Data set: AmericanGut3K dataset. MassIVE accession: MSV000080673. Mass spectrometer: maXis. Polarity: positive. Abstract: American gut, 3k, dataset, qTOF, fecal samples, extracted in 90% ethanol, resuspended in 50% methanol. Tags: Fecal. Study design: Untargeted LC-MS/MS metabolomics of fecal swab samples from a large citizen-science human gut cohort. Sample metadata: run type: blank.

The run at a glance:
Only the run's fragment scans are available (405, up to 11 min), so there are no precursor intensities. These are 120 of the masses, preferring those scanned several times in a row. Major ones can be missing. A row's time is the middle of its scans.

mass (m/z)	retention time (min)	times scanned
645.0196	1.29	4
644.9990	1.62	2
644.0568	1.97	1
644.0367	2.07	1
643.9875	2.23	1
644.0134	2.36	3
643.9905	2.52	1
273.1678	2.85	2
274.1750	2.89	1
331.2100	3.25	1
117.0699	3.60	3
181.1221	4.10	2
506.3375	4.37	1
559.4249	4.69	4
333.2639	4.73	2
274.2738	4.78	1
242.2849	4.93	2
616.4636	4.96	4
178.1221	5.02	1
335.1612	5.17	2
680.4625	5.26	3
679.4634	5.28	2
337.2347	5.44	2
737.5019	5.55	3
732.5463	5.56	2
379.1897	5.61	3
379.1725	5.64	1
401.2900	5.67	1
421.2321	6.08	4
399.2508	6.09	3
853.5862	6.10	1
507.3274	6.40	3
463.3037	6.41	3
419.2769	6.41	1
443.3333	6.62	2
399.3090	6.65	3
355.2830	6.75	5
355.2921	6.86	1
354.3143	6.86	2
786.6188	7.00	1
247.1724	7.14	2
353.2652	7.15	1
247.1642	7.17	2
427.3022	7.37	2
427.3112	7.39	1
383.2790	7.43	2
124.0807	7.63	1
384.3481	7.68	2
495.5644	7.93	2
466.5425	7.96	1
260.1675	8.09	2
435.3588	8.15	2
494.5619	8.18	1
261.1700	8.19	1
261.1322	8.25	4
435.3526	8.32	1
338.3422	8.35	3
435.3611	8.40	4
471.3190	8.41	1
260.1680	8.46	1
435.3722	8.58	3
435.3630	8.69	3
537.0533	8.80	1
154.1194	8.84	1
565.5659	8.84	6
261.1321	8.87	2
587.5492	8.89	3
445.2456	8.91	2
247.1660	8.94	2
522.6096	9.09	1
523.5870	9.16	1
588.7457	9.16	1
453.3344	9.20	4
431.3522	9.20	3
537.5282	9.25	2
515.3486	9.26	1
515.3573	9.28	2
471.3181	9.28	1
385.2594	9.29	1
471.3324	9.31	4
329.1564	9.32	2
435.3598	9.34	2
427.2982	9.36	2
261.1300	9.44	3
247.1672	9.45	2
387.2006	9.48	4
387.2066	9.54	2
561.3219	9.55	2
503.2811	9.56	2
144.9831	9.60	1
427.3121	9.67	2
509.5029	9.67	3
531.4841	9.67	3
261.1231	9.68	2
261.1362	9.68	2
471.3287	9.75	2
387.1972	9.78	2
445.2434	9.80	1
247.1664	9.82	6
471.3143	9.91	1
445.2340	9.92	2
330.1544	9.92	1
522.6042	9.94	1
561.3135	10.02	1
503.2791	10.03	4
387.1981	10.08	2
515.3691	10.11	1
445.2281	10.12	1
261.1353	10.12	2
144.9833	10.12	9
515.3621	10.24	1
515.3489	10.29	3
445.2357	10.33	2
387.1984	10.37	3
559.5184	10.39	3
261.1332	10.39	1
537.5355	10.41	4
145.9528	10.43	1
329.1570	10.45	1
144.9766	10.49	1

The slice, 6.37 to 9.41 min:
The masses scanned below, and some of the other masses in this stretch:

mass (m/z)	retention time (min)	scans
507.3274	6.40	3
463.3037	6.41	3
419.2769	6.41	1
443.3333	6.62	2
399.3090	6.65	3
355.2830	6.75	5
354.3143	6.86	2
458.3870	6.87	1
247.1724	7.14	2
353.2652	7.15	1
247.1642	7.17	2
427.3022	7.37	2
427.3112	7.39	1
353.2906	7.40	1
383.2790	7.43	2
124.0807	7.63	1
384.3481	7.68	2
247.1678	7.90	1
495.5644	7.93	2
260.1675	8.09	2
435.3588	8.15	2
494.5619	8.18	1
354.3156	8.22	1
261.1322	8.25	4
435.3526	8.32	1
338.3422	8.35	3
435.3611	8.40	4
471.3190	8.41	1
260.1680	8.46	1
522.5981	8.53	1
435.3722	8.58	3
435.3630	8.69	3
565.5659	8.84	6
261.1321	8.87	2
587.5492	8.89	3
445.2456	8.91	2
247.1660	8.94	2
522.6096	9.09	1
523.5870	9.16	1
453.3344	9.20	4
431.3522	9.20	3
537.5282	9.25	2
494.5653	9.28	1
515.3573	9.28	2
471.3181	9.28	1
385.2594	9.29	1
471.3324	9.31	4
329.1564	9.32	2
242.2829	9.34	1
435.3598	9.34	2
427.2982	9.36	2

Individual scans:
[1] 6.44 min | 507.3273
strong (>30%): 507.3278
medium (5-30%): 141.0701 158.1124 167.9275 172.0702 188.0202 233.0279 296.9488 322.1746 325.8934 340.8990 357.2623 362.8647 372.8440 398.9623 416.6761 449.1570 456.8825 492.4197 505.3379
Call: Composition C27H48NaO7+; not identified further. A better scan would help confirm this.

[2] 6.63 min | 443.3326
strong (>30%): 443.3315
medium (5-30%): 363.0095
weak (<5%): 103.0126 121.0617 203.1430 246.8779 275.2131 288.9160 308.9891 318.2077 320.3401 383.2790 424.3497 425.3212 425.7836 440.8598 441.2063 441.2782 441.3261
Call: Best ion formula, uncertain: C23H48NaO6+. Another ion of the same compound would help confirm this.

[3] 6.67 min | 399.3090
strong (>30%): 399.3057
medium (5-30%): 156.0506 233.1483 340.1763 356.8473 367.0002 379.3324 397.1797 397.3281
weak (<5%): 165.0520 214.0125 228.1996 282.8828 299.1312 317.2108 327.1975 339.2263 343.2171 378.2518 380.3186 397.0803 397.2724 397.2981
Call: Best ion formula, uncertain: C21H44NaO5+. Another ion of the same compound would help confirm this.

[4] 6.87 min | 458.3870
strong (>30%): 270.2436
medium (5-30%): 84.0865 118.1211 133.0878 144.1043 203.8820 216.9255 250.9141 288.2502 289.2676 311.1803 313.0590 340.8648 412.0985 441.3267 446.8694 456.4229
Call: Best ion formula, uncertain: C26H52NO5+. A better scan would help confirm this.
Peaks:
  m/z 270.2436 C16H32NO2+ (loss of C10H20O3)

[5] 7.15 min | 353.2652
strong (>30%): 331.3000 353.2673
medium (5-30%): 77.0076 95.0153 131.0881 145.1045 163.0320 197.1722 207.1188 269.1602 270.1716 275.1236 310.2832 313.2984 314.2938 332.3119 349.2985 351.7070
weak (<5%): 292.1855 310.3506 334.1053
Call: Composition C19H38NaO4+; not identified further. Another ion of the same compound would help confirm this. Much of the strong signal is not assigned to this ion.

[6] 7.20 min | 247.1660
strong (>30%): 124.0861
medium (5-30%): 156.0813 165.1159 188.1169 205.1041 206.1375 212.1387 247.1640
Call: Best ion formula, uncertain: C12H19N6+. A better scan would help confirm this.
Peaks:
  m/z 247.1640 C12H19N6+ precursor
  m/z 188.1169 C11H14N3+ (loss of CH5N3)
  m/z 124.0861 C6H10N3+ (loss of C6H9N3)

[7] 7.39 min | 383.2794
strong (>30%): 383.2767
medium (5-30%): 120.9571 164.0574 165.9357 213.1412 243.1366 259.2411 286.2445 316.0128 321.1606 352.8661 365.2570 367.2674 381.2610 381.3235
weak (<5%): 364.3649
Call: Best ion formula, uncertain: C22H39O5+. A better scan would help confirm this.

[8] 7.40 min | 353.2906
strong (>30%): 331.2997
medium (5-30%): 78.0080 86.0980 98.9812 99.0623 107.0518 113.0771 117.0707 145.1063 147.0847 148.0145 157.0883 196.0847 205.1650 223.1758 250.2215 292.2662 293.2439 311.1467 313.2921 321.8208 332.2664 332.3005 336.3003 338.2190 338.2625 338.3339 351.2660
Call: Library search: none. No confident formula. By mass alone: 117.0707 C9H9+.

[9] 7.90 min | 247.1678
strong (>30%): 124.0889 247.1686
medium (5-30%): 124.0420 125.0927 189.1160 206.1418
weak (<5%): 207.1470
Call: Best ion formula, uncertain: C12H19N6+. A better scan would help confirm this. Much of the strong signal is not assigned to this ion.

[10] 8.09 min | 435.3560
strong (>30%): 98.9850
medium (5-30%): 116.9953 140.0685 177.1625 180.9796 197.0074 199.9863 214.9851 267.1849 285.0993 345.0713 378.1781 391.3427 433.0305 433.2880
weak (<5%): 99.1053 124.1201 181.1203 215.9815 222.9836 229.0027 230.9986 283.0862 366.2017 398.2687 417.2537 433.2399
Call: Best ion formula, uncertain: C24H48N2NaO3+. A better scan would help confirm this.

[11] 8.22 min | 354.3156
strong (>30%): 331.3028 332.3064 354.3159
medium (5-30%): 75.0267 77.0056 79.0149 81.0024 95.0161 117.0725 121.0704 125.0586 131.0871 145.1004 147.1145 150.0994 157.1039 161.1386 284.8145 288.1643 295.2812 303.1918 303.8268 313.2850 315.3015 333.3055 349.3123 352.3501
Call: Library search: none. No confident formula. By mass alone: 145.1004 C11H13+.

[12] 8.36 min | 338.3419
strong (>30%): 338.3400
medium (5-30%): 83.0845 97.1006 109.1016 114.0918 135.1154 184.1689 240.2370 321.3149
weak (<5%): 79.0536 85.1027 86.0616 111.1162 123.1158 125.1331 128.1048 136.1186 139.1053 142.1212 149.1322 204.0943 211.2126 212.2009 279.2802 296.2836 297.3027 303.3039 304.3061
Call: Tentatively the lipid FA 22:1 amide (C22H43NO, [M+H]+).
Peaks:
  m/z 338.3400 C22H44NO+ precursor
  m/z 321.3149 C22H41O+ (loss of NH3)
  m/z 303.3039 C22H39+ (loss of H2O + NH3)
  m/z 212.2009 C13H26NO+ (loss of C9H18)
  m/z 184.1689 C11H22NO+ (loss of C11H22)
  m/z 149.1322 C11H17+
  m/z 125.1331 C9H17+
  m/z 123.1158 C9H15+
  m/z 114.0918 C6H12NO+
  m/z 111.1162 C8H15+
  m/z 109.1016 C8H13+
  m/z 97.1006 C7H13+
  m/z 83.0845 C6H11+
  m/z 79.0536 C6H7+

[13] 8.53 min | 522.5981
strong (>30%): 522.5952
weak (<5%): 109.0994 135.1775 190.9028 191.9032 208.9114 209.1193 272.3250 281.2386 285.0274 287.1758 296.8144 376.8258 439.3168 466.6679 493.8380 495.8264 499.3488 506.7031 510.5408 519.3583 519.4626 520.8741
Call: Best ion formula, uncertain: C36H76N+. A better scan would help confirm this.

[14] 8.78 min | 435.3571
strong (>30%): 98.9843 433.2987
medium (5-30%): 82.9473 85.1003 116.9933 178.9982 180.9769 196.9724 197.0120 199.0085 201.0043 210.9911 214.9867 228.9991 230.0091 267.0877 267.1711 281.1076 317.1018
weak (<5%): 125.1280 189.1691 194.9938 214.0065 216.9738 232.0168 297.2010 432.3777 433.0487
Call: Tentatively Tris(2-ethylhexyl)phosphate, CCCCC(CC)COP(=O)(OCC(CC)CCCC)OCC(CC)CCCC (C24H51O4P, [M+H]+).

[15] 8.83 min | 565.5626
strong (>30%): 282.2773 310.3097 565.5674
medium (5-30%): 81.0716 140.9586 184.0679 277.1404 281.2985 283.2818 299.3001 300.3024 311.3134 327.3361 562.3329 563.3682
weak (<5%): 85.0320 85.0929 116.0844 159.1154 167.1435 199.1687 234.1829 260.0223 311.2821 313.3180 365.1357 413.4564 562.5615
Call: [M+H]+ of C36H72N2O2; a weak lead is N-[2-(hexadecanoylamino)ethyl]octadecanamide, CCCCCCCCCCCCCCCCCC(=O)NCCNC(=O)CCCCCCCCCCCCCCC or something close to it. A better scan would help confirm this.
Peaks:
  m/z 565.5674 C36H73N2O2+ precursor
  m/z 327.3361 C20H43N2O+
  m/z 310.3097 C20H40NO+
  m/z 282.2773 C18H36NO+
  m/z 199.1687 C12H23O2+
  m/z 167.1435 C11H19O+
  m/z 159.1154 C12H15+

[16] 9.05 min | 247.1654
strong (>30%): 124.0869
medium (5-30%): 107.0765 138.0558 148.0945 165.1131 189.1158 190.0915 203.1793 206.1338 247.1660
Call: Best ion formula, uncertain: C12H19N6+. A better scan would help confirm this.
Peaks:
  m/z 247.1660 C12H19N6+ precursor
  m/z 165.1131 C8H13N4+ (loss of C4H6N2)
  m/z 124.0869 C6H10N3+ (loss of C6H9N3)

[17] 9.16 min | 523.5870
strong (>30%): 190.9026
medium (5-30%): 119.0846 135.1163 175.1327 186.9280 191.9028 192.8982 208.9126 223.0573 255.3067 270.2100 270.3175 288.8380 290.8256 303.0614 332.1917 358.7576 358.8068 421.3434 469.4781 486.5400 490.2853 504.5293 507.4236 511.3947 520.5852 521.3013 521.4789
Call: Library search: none. No confident formula. By mass alone: 135.1163 C10H15+, 119.0846 C9H11+.

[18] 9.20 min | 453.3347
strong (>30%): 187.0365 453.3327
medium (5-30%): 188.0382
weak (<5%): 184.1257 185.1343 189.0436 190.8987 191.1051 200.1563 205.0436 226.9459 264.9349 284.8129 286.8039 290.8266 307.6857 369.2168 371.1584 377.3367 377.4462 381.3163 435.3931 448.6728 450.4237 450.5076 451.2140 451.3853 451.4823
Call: Composition C30H45O3+; not identified further. A better scan would help confirm this.

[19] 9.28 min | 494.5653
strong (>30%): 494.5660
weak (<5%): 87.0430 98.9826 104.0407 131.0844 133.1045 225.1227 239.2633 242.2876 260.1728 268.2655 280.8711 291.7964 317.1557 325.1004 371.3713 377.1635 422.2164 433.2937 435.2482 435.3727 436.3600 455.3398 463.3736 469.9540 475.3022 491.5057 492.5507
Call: Best ion formula, uncertain: C34H72N+. A better scan would help confirm this.

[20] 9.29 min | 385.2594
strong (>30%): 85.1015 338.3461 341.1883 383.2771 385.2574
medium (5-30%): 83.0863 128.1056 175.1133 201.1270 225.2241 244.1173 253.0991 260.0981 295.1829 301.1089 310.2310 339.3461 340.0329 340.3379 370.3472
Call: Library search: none. No confident formula. By mass alone: 85.1015 C6H13+, 83.0863 C6H11+.

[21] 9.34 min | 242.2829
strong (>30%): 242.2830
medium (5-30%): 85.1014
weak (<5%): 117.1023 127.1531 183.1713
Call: Best ion formula, uncertain: C16H36N+.
Peaks:
  m/z 242.2830 C16H36N+ precursor
  m/z 85.1014 C6H13+ (loss of C10H23N)

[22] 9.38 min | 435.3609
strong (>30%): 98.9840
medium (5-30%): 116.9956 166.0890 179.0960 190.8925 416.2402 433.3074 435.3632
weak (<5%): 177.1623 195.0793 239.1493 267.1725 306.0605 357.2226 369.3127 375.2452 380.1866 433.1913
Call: Tentatively Tris(2-ethylhexyl)phosphate, CCCCC(CC)COP(=O)(OCC(CC)CCCC)OCC(CC)CCCC (C24H51O4P, [M+H]+). Class: Organic phosphoric acids and derivatives.
Candidates for C24H51O4P [M+H]+, with the chance of each:
  Tris(2-ethylhexyl)phosphate, CCCCC(CC)COP(=O)(OCC(CC)CCCC)OCC(CC)CCCC: 65%
  dodecyl dihexyl phosphate, CCCCCCCCCCCCOP(=O)(OCCCCCC)OCCCCCC: 5%
  other: 30%
Peaks:
  m/z 435.3632 C24H52O4P+ precursor
  m/z 177.1623 C13H21+
  m/z 98.9840 H4O4P+

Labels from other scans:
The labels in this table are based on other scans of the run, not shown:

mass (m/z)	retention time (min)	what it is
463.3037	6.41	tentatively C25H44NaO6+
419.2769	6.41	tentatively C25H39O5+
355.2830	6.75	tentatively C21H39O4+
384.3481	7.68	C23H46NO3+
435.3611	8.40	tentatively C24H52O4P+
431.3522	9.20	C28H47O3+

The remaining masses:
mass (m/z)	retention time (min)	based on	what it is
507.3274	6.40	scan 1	probably C27H48NaO7+
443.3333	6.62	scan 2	tentatively C23H48NaO6+
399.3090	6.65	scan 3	tentatively C21H44NaO5+
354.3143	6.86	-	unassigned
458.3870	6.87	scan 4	tentatively C26H52NO5+
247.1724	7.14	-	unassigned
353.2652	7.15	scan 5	probably C19H38NaO4+ (the spectrum may be mixed)
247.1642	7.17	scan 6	tentatively C12H19N6+
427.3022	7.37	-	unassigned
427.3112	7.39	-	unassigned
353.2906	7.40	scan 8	unassigned
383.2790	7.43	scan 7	tentatively C22H39O5+
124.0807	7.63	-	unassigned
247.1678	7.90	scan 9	tentatively C12H19N6+ (the spectrum may be mixed)
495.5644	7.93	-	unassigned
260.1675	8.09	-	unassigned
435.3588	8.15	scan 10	tentatively C24H48N2NaO3+
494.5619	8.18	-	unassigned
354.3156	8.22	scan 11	unassigned
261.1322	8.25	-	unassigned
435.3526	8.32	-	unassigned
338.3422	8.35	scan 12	tentatively FA 22:1 amide, C22H43NO [M+H]+, usually a lab contaminant
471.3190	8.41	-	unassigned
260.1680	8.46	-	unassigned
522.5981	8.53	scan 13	tentatively C36H76N+
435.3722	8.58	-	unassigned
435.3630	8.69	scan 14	tentatively Tris(2-ethylhexyl)phosphate, C24H51O4P [M+H]+, usually a lab contaminant
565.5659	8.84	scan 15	tentatively N-[2-(hexadecanoylamino)ethyl]octadecanamide or an isomer, C36H72N2O2 [M+H]+, usually a lab contaminant
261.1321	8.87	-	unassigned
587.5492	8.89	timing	probably [M+Na]+ of the molecule that gives 565.5659 (tentatively N-[2-(hexadecanoylamino)ethyl]octadecanamide or an isomer), usually a lab contaminant
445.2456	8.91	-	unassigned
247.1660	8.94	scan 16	tentatively C12H19N6+
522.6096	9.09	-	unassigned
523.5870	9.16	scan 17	unassigned
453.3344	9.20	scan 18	probably C30H45O3+
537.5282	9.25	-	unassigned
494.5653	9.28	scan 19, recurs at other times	tentatively C34H72N+ (perhaps background, or a peak's tail)
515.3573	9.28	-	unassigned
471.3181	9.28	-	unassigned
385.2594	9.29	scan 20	unassigned
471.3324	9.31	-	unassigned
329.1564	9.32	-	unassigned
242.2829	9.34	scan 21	tentatively C16H36N+
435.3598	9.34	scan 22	tentatively Tris(2-ethylhexyl)phosphate, C24H51O4P [M+H]+, usually a lab contaminant
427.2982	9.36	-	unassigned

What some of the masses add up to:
- At 8.84 min, 2 masses probably come from one molecule, tentatively N-[2-(hexadecanoylamino)ethyl]octadecanamide or an isomer (C36H72N2O2), usually a lab contaminant: 565.5659 [M+H]+ and 587.5492 [M+Na]+.